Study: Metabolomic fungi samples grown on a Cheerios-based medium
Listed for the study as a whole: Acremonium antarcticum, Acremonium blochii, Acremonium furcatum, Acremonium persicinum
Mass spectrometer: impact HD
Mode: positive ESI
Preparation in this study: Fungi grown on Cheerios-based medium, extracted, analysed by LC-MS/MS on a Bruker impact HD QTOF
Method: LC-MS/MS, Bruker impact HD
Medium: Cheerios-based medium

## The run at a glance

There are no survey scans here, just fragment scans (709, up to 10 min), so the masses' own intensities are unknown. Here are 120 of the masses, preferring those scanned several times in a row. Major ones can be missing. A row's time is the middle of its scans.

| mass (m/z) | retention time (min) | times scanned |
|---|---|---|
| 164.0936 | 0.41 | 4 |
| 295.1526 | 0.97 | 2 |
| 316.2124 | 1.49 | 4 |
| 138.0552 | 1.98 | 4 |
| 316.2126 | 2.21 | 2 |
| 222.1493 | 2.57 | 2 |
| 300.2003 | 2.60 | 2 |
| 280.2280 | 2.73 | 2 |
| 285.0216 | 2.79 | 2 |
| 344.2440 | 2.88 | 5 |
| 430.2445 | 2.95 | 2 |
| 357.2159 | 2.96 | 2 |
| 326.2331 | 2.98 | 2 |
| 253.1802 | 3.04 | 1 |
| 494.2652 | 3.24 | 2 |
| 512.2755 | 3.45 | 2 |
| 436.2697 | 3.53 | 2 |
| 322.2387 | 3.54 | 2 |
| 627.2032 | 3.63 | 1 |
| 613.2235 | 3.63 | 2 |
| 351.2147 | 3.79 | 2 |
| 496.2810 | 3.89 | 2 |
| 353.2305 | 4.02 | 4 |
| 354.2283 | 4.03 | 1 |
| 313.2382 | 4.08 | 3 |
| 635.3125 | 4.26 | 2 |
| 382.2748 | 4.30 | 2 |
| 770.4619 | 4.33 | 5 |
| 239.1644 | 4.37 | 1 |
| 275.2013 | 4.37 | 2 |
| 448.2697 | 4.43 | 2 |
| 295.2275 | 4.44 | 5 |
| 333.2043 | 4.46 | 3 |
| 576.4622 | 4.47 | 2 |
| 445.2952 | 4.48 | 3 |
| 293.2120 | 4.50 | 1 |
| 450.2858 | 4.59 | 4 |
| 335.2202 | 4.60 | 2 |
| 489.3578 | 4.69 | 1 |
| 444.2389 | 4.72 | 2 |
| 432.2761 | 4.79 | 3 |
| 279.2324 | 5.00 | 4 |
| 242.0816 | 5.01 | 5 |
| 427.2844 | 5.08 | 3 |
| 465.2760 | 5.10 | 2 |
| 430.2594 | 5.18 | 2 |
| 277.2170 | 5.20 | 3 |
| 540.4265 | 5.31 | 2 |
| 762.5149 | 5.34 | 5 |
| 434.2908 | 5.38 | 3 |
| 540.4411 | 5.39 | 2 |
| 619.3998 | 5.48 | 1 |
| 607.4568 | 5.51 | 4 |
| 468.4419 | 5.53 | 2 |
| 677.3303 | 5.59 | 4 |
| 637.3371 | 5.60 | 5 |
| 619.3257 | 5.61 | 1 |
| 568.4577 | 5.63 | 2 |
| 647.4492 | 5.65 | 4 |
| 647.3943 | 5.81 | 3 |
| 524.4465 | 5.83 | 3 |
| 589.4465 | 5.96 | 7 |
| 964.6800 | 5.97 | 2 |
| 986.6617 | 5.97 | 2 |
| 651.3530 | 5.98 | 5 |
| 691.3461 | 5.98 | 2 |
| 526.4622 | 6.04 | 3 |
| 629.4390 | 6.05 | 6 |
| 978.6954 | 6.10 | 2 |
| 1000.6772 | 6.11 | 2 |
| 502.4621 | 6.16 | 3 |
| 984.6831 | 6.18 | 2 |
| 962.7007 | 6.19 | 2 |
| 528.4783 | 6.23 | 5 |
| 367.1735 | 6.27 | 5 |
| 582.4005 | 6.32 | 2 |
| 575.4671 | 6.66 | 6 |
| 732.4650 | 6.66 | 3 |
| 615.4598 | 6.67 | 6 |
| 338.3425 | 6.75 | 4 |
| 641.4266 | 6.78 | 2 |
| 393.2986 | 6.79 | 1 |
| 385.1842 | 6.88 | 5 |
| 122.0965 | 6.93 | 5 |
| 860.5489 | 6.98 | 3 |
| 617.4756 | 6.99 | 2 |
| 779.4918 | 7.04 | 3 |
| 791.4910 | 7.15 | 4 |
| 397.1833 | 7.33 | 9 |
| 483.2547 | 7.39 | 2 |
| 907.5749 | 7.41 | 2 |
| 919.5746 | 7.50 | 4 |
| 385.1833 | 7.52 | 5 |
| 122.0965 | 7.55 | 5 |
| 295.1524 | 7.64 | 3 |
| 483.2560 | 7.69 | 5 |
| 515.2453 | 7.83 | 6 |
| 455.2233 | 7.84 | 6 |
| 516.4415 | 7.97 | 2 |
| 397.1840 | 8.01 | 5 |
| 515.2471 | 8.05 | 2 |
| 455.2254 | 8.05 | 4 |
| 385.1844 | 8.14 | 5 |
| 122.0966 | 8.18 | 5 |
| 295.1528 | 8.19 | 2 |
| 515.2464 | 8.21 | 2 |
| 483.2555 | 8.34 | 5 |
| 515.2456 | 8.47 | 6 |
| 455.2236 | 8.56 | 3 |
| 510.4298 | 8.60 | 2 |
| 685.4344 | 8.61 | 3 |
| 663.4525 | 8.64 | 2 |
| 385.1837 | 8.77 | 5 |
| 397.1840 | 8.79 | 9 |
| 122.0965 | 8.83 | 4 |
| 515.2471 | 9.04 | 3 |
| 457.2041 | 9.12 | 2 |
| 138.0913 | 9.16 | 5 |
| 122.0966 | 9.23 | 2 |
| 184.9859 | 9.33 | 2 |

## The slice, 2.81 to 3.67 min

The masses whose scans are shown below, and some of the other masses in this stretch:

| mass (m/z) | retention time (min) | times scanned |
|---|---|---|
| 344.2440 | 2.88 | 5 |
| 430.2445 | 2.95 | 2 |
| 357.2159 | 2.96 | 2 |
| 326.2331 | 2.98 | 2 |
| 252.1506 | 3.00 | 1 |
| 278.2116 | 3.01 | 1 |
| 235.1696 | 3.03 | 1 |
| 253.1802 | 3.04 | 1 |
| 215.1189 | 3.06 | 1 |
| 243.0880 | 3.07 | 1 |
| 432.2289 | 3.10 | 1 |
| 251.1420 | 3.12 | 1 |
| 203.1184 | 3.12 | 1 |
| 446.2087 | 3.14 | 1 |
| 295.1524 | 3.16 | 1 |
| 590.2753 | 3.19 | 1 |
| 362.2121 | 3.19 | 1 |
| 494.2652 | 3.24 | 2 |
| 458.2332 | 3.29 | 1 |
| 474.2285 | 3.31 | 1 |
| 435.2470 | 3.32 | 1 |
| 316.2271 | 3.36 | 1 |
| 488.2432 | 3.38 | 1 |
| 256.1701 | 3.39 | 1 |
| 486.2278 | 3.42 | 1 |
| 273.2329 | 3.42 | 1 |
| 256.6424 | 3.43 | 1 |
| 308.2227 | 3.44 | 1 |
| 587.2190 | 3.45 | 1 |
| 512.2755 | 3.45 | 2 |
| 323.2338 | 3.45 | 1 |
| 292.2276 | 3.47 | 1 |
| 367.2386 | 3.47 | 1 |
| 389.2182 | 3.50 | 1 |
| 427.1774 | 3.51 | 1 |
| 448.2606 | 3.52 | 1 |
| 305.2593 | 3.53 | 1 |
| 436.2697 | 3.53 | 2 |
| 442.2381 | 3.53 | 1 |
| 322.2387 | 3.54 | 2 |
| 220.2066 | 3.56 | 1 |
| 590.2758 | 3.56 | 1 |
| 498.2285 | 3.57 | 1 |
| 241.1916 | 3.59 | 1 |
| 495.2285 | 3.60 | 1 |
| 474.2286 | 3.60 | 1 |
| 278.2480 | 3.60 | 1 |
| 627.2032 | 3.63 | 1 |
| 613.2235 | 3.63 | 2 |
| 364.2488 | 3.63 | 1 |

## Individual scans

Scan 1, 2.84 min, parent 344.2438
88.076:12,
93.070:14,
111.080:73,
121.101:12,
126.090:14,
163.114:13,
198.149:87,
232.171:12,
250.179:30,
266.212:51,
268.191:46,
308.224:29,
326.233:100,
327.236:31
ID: Ion C18H34NO5+, likely [M+H]+ of C18H33NO5; structure open.
Annotated peaks: 88.076 C4H10NO+; 93.070 C7H9+; 111.080 C7H11O+; 121.101 C9H13+; 198.149 C11H20NO2+; 266.212 C16H28NO2+ (loss of C2H6O3); 268.191 C15H26NO3+ (loss of C3H8O2); 326.233 C18H32NO4+ (loss of H2O)

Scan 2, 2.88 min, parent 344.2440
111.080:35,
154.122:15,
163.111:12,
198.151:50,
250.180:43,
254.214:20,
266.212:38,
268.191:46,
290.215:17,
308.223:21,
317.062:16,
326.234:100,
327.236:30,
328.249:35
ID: Ion C18H34NO5+, likely [M+H]+ of C18H33NO5; structure open.
Annotated peaks: 111.080 C7H11O+; 163.111 C11H15O+; 250.180 C15H24NO2+; 266.212 C16H28NO2+ (loss of C2H6O3); 268.191 C15H26NO3+ (loss of C3H8O2); 308.223 C18H30NO3+ (loss of 2 H2O); 326.234 C18H32NO4+ (loss of H2O)

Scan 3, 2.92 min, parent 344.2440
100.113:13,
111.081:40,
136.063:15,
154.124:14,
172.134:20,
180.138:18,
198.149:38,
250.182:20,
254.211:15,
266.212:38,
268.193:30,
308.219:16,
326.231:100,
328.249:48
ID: Composition C18H34NO5+; not identified further.

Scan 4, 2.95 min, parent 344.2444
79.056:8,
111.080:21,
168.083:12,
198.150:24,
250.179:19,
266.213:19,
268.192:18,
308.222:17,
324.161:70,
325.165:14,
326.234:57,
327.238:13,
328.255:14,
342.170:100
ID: Best ion formula, uncertain: C18H34NO5+.

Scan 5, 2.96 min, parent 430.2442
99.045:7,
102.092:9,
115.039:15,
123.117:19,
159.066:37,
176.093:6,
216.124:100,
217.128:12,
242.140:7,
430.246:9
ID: [M+H]+ of C21H35NO8, probably COC(=O)CCC(=O)OCCN1C(C)(C)CC(OC(=O)CCC(=O)OC)CC1(C)C.
Ranked candidates for C21H35NO8 [M+H]+: COC(=O)CCC(=O)OCCN1C(C)(C)CC(OC(=O)CCC(=O)OC)CC1(C)C, p=0.78; something else, p=0.22
Annotated peaks: 99.045 C5H7O2+; 102.092 C5H12NO+; 115.039 C5H7O3+ (*C(=O)CCC(=O)OC); 123.117 C9H15+; 159.066 C7H11O4+ (*CCOC(=O)CCC(=O)OC); 176.093 C7H14NO4+; 216.124 C10H18NO4+; 430.246 C21H36NO8+ (precursor)

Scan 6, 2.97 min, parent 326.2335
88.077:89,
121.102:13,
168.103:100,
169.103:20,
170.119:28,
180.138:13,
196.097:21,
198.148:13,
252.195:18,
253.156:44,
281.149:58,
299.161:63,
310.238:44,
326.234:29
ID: Composition C18H32NO4+; not identified further. This ion alone may not settle the call.

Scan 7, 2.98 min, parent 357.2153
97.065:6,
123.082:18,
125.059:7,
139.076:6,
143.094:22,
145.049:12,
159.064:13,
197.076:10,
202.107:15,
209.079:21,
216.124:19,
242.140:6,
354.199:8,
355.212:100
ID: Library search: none. No confident formula. Small ions: 97.065 C6H9O+.

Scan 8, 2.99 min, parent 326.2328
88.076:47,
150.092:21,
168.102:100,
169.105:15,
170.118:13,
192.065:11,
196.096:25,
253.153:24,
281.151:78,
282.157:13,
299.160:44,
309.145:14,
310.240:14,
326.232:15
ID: Best ion formula, uncertain: C18H32NO4+.

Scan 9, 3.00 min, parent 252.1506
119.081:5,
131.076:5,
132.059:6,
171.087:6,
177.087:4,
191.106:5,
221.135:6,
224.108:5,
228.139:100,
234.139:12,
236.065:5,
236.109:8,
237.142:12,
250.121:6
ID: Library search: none. No confident formula. Losses from the precursor: H2O to 234.139.

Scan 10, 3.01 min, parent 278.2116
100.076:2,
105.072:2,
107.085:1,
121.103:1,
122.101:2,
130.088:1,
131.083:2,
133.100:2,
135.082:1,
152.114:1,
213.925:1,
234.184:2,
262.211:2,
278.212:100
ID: Best ion formula, uncertain: C17H28NO2+.

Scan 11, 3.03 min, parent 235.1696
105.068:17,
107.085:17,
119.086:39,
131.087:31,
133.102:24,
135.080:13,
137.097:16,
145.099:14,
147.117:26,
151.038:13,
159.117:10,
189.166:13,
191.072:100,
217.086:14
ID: Composition C15H23O2+; not identified further. Much of the strong signal is not assigned to this ion.

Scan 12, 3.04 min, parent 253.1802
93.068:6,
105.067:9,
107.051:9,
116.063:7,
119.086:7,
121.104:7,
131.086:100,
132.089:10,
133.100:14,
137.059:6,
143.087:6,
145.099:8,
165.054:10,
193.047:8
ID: Composition C15H25O3+; not identified further.
Annotated peaks: 119.086 C9H11+; 131.086 C10H11+

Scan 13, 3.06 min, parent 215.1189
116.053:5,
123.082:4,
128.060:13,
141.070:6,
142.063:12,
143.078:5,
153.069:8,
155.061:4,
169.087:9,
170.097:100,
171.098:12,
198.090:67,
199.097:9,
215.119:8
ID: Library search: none. No confident formula. Losses from the precursor: CH3NO to 170.097. Small ions: 170.097 C12H12N+, 141.070 C11H9+.

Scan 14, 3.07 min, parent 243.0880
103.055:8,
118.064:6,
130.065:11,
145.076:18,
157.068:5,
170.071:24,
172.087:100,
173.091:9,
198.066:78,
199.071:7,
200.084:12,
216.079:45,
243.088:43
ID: C12H10N4O2, seen as [M+H]+. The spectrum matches lumichrome, c1c(C)c(C)cc2nc3[nH]c(=O)[nH]c(=O)c3nc12 (MSI level 2).
Annotated peaks: 103.055 C8H7+; 130.065 C9H8N+; 145.076 C9H9N2+ (loss of C3H2N2O2); 170.071 C10H8N3+ (loss of C2H3NO2); 172.087 C10H10N3+ (loss of C2HNO2); 198.066 C11H8N3O+ (loss of CH3NO); 243.088 C12H11N4O2+ (precursor)

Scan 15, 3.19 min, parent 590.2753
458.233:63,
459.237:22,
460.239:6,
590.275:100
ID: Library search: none. Formula candidates: C26H44N3O10S+, score 0.14. Losses from the precursor: C5H8O4 to 458.233.

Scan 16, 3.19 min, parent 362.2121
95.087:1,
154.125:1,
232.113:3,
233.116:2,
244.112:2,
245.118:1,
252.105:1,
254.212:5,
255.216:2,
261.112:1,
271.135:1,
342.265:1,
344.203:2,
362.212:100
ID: Best ion formula, uncertain: C24H28NO2+.

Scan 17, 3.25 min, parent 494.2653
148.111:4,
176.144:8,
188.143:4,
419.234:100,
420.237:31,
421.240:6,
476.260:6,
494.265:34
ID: Tentatively Paraherquamide, CN1C(=O)C23CC4C1(CN2CCC3(C)O)CC1(C(O)=Nc2c1ccc1c2OC=CC(C)(C)O1)C4(C)C (C28H35N3O5, [M+H]+).
Ranked candidates for C28H35N3O5 [M+H]+: Paraherquamide, CN1C(=O)C23CC4C1(CN2CCC3(C)O)CC1(C(O)=Nc2c1ccc1c2OC=CC(C)(C)O1)C4(C)C, p=0.59; CN1C(=O)C23CCCCN2C(O)C12CC1(C(=O)Nc4c1ccc1c4OC=CC(C)(C)O1)C(C)(C)C2C3, p=0.07; Mangrovamide B, CC1CC23CC4C(CC5(C(=O)Nc6c5ccc5c6C(=O)CC(C)(C)O5)C4(C)C)(C[N+]2([O-])C1)N(C)C3=O, p=0.05; Mangrovamide E, CC1CN2C(O)C34CC5(C(=O)Nc6c5ccc5c6C(=O)CC(C)(C)O5)C(C)(C)C3CC2(C1)C(=O)N4C, p=0.04; something else, p=0.25
Annotated peaks: 148.111 C10H14N+; 176.144 C12H18N+; 188.143 C13H18N+; 419.234 C26H31N2O3+ (loss of C2H5NO2)

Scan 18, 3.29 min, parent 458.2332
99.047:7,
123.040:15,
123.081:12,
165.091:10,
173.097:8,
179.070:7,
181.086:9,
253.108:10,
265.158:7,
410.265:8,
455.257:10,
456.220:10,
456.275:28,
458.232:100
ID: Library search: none. No confident formula.

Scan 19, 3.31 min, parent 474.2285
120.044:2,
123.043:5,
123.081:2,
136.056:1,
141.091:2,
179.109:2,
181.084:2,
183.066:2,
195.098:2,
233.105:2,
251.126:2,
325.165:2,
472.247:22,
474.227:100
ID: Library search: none. No confident formula. Small ions: 141.091 C8H13O2+.

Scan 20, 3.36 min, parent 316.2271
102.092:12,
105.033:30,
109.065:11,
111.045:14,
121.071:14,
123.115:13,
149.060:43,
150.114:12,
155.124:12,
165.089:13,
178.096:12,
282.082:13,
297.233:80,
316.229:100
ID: Best ion formula, uncertain: C20H30NO2+.

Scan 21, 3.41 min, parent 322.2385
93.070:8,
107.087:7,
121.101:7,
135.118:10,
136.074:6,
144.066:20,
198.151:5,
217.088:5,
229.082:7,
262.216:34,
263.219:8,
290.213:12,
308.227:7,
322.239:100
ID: Composition C19H32NO3+; not identified further.
Annotated peaks: 93.070 C7H9+; 121.101 C9H13+; 135.118 C10H15+; 144.066 C6H10NO3+; 262.216 C17H28NO+ (loss of C2H4O2); 322.239 C19H32NO3+ (precursor)

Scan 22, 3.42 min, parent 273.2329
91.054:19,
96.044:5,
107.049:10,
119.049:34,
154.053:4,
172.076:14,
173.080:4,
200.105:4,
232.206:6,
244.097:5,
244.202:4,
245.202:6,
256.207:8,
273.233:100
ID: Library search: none. No confident formula. Losses from the precursor: NH3 to 256.207, C2H4 to 245.202. Small ions: 91.054 C7H7+. Possible markers: 91.054 (benzyl or tropylium).

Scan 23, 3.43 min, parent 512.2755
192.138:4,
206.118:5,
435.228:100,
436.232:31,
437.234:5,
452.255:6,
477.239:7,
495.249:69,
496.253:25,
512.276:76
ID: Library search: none. Formula candidates: C24H44NNaO7P+, score 0.26. Losses from the precursor: NH3 to 495.249.

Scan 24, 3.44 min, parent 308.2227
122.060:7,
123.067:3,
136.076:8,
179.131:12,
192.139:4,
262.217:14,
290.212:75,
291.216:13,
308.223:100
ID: Composition C18H30NO3+; not identified further.
Annotated peaks: 122.060 C7H8NO+; 136.076 C8H10NO+; 179.131 C11H17NO+•; 192.139 C12H18NO+; 262.217 C17H28NO+ (loss of CH2O2); 290.212 C18H28NO2+ (loss of H2O); 308.223 C18H30NO3+ (precursor)

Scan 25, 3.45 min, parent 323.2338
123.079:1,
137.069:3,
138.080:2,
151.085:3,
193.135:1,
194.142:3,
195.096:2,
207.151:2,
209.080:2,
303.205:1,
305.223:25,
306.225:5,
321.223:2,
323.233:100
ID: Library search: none. Formula candidates: C18H31N2O3+, score 0.88; C16H36O4P+, score 0.10. Top candidate: [M+H]+ of C18H30N2O3. If C18H31N2O3+: fragments: 305.223 C18H29N2O2+, 193.135 C11H17N2O+. Losses from the precursor: H2O to 305.223.

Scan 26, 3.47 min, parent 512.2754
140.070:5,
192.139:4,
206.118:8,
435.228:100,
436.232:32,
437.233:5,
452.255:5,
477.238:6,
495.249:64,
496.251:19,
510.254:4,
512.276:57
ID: C24H44NNaO7P+ fits the precursor's mass; [M+Na]+ of C24H44NO7P. Structure not assigned.
Annotated peaks: 140.070 C7H10NO2+; 192.139 C12H18NO+; 206.118 C12H16NO2+; 435.228 C22H37NaO5P+ (loss of C2H7NO2); 452.255 C22H40NNaO5P+ (loss of C2H4O2); 495.249 C24H41NaO7P+ (loss of NH3); 512.276 C24H44NNaO7P+ (precursor)

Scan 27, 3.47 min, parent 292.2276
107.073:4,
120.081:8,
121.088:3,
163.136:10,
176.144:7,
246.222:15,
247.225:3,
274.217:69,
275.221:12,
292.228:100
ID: Ion C18H30NO2+, likely [M+H]+ of C18H29NO2; structure open.
Annotated peaks: 120.081 C8H10N+; 163.136 C11H17N+•; 176.144 C12H18N+; 246.222 C17H28N+ (loss of CH2O2); 274.217 C18H28NO+ (loss of H2O); 292.228 C18H30NO2+ (precursor)

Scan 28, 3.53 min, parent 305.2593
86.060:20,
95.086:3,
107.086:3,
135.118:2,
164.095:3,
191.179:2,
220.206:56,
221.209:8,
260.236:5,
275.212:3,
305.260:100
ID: Ion C19H33N2O+, likely [M+H]+ of C19H32N2O; structure open.
Ranked candidates for C19H32N2O [M+H]+: 4-amino-N-(4-nonylphenyl)butanamide, CCCCCCCCCc1ccc(NC(=O)CCCN)cc1, p=0.09; CN1C(=O)CCC2(C)C3CCC4(C)CC(N)CC4C3CCC12, p=0.04; CN1C(=O)CCC2(C)C3CCC4(C)C(N)CCC4C3CCC12, p=0.03; something else, p=0.84
Annotated peaks: 86.060 C4H8NO+; 95.086 C7H11+; 107.086 C8H11+; 135.118 C10H15+; 191.179 C14H23+; 220.206 C15H26N+ (loss of C4H7NO); 275.212 C17H27N2O+ (loss of C2H6); 305.260 C19H33N2O+ (precursor)

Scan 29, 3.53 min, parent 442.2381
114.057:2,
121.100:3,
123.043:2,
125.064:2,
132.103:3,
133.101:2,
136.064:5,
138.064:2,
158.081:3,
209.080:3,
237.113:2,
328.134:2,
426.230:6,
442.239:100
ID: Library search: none. No confident formula. Small ions: 133.101 C10H13+, 132.103 C6H14NO2+.

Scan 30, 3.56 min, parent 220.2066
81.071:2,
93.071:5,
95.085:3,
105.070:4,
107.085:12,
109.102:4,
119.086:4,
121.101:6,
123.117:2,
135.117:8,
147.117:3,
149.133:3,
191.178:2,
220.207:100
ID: Composition C15H26N+; not identified further.
Annotated peaks: 93.071 C7H9+; 95.085 C7H11+; 105.070 C8H9+; 107.085 C8H11+; 109.102 C8H13+; 119.086 C9H11+; 121.101 C9H13+ (loss of C6H13N); 123.117 C9H15+ (loss of C6H11N); 135.117 C10H15+ (loss of C5H11N); 147.117 C11H15+ (loss of C4H11N); 149.133 C11H17+ (loss of C4H9N); 220.207 C15H26N+ (precursor)

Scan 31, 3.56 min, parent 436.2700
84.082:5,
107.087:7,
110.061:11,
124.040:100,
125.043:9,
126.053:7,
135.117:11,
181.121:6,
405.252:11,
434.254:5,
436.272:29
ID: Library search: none. No confident formula. Small ions: 135.117 C10H15+, 124.040 C6H6NO2+, 110.061 C6H8NO+.

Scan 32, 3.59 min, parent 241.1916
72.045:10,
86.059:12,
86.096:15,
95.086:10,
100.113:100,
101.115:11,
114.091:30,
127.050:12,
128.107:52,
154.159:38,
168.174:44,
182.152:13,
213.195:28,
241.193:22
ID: Composition C13H25N2O2+; not identified further. Class: Carboxylic acids and derivatives.
Annotated peaks: 72.045 C3H6NO+; 86.096 C5H12N+; 95.086 C7H11+; 100.113 C6H14N+; 114.091 C6H12NO+; 127.050 C5H7N2O2+; 128.107 C7H14NO+; 154.159 C10H20N+ (loss of C3H5NO2); 168.174 C11H22N+ (loss of C2H3NO2); 241.193 C13H25N2O2+ (precursor)

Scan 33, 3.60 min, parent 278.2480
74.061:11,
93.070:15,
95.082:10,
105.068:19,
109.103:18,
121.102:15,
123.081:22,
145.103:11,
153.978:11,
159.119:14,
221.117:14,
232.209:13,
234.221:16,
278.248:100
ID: Best ion formula, uncertain: C18H32NO+.

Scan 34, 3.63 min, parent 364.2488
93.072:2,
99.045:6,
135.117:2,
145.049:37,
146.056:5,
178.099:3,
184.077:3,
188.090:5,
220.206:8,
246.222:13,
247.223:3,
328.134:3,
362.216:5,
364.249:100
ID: Composition C21H34NO4+; not identified further.
Annotated peaks: 99.045 C5H7O2+; 135.117 C10H15+; 145.049 C6H9O4+; 184.077 C12H10NO+; 220.206 C15H26N+; 246.222 C17H28N+; 364.249 C21H34NO4+ (precursor)

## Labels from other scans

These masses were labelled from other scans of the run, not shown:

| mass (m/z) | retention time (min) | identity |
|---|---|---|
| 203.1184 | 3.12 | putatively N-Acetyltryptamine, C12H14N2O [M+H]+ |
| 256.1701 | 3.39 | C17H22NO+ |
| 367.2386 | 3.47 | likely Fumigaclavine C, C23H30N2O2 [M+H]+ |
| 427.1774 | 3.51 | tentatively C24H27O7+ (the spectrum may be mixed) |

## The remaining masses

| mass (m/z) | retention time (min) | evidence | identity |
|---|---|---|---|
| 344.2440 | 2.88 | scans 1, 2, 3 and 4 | probably C18H33NO5 [M+H]+ |
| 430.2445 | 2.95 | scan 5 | likely COC(=O)CCC(=O)OCCN1C(C)(C)CC(OC(=O)CCC(=O)OC)CC1(C)C, C21H35NO8 [M+H]+, usually a lab contaminant |
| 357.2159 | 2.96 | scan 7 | not assigned |
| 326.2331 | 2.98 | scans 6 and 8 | probably C18H32NO4+ |
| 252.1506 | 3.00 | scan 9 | not assigned |
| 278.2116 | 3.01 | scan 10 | tentatively C17H28NO2+ |
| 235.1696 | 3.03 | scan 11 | probably C15H23O2+ (the spectrum may be mixed) |
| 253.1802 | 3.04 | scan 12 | C15H25O3+ |
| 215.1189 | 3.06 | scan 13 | not assigned |
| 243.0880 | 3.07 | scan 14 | putatively lumichrome, C12H10N4O2 [M+H]+ |
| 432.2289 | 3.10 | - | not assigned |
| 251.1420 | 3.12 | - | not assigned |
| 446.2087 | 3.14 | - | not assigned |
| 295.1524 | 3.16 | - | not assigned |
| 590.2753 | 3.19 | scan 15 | not assigned |
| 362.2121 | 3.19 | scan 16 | tentatively C24H28NO2+ |
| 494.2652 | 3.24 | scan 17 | tentatively Paraherquamide, C28H35N3O5 [M+H]+ |
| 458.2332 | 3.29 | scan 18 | not assigned |
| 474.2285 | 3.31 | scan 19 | not assigned |
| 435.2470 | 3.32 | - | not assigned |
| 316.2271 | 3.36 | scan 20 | tentatively C20H30NO2+ |
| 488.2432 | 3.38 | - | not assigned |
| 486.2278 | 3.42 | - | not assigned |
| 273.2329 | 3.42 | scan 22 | not assigned |
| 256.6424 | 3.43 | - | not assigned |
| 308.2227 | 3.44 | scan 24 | C18H30NO3+ |
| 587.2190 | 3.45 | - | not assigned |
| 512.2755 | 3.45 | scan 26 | probably C24H44NO7P [M+Na]+ |
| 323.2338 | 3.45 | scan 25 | not assigned |
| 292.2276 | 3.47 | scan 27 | probably C18H29NO2 [M+H]+ |
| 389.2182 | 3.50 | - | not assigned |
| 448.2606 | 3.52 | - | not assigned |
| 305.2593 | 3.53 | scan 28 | probably C19H32N2O [M+H]+ |
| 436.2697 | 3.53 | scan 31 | not assigned |
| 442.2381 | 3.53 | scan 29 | not assigned |
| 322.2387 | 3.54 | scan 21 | C19H32NO3+ |
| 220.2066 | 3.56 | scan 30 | C15H26N+ |
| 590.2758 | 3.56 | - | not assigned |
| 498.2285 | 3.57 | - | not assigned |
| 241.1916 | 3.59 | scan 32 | C13H25N2O2+ |
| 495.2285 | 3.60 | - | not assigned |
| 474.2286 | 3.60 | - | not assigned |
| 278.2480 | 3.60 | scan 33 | tentatively C18H32NO+ |
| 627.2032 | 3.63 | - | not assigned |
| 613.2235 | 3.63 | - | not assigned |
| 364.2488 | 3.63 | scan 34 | C21H34NO4+ |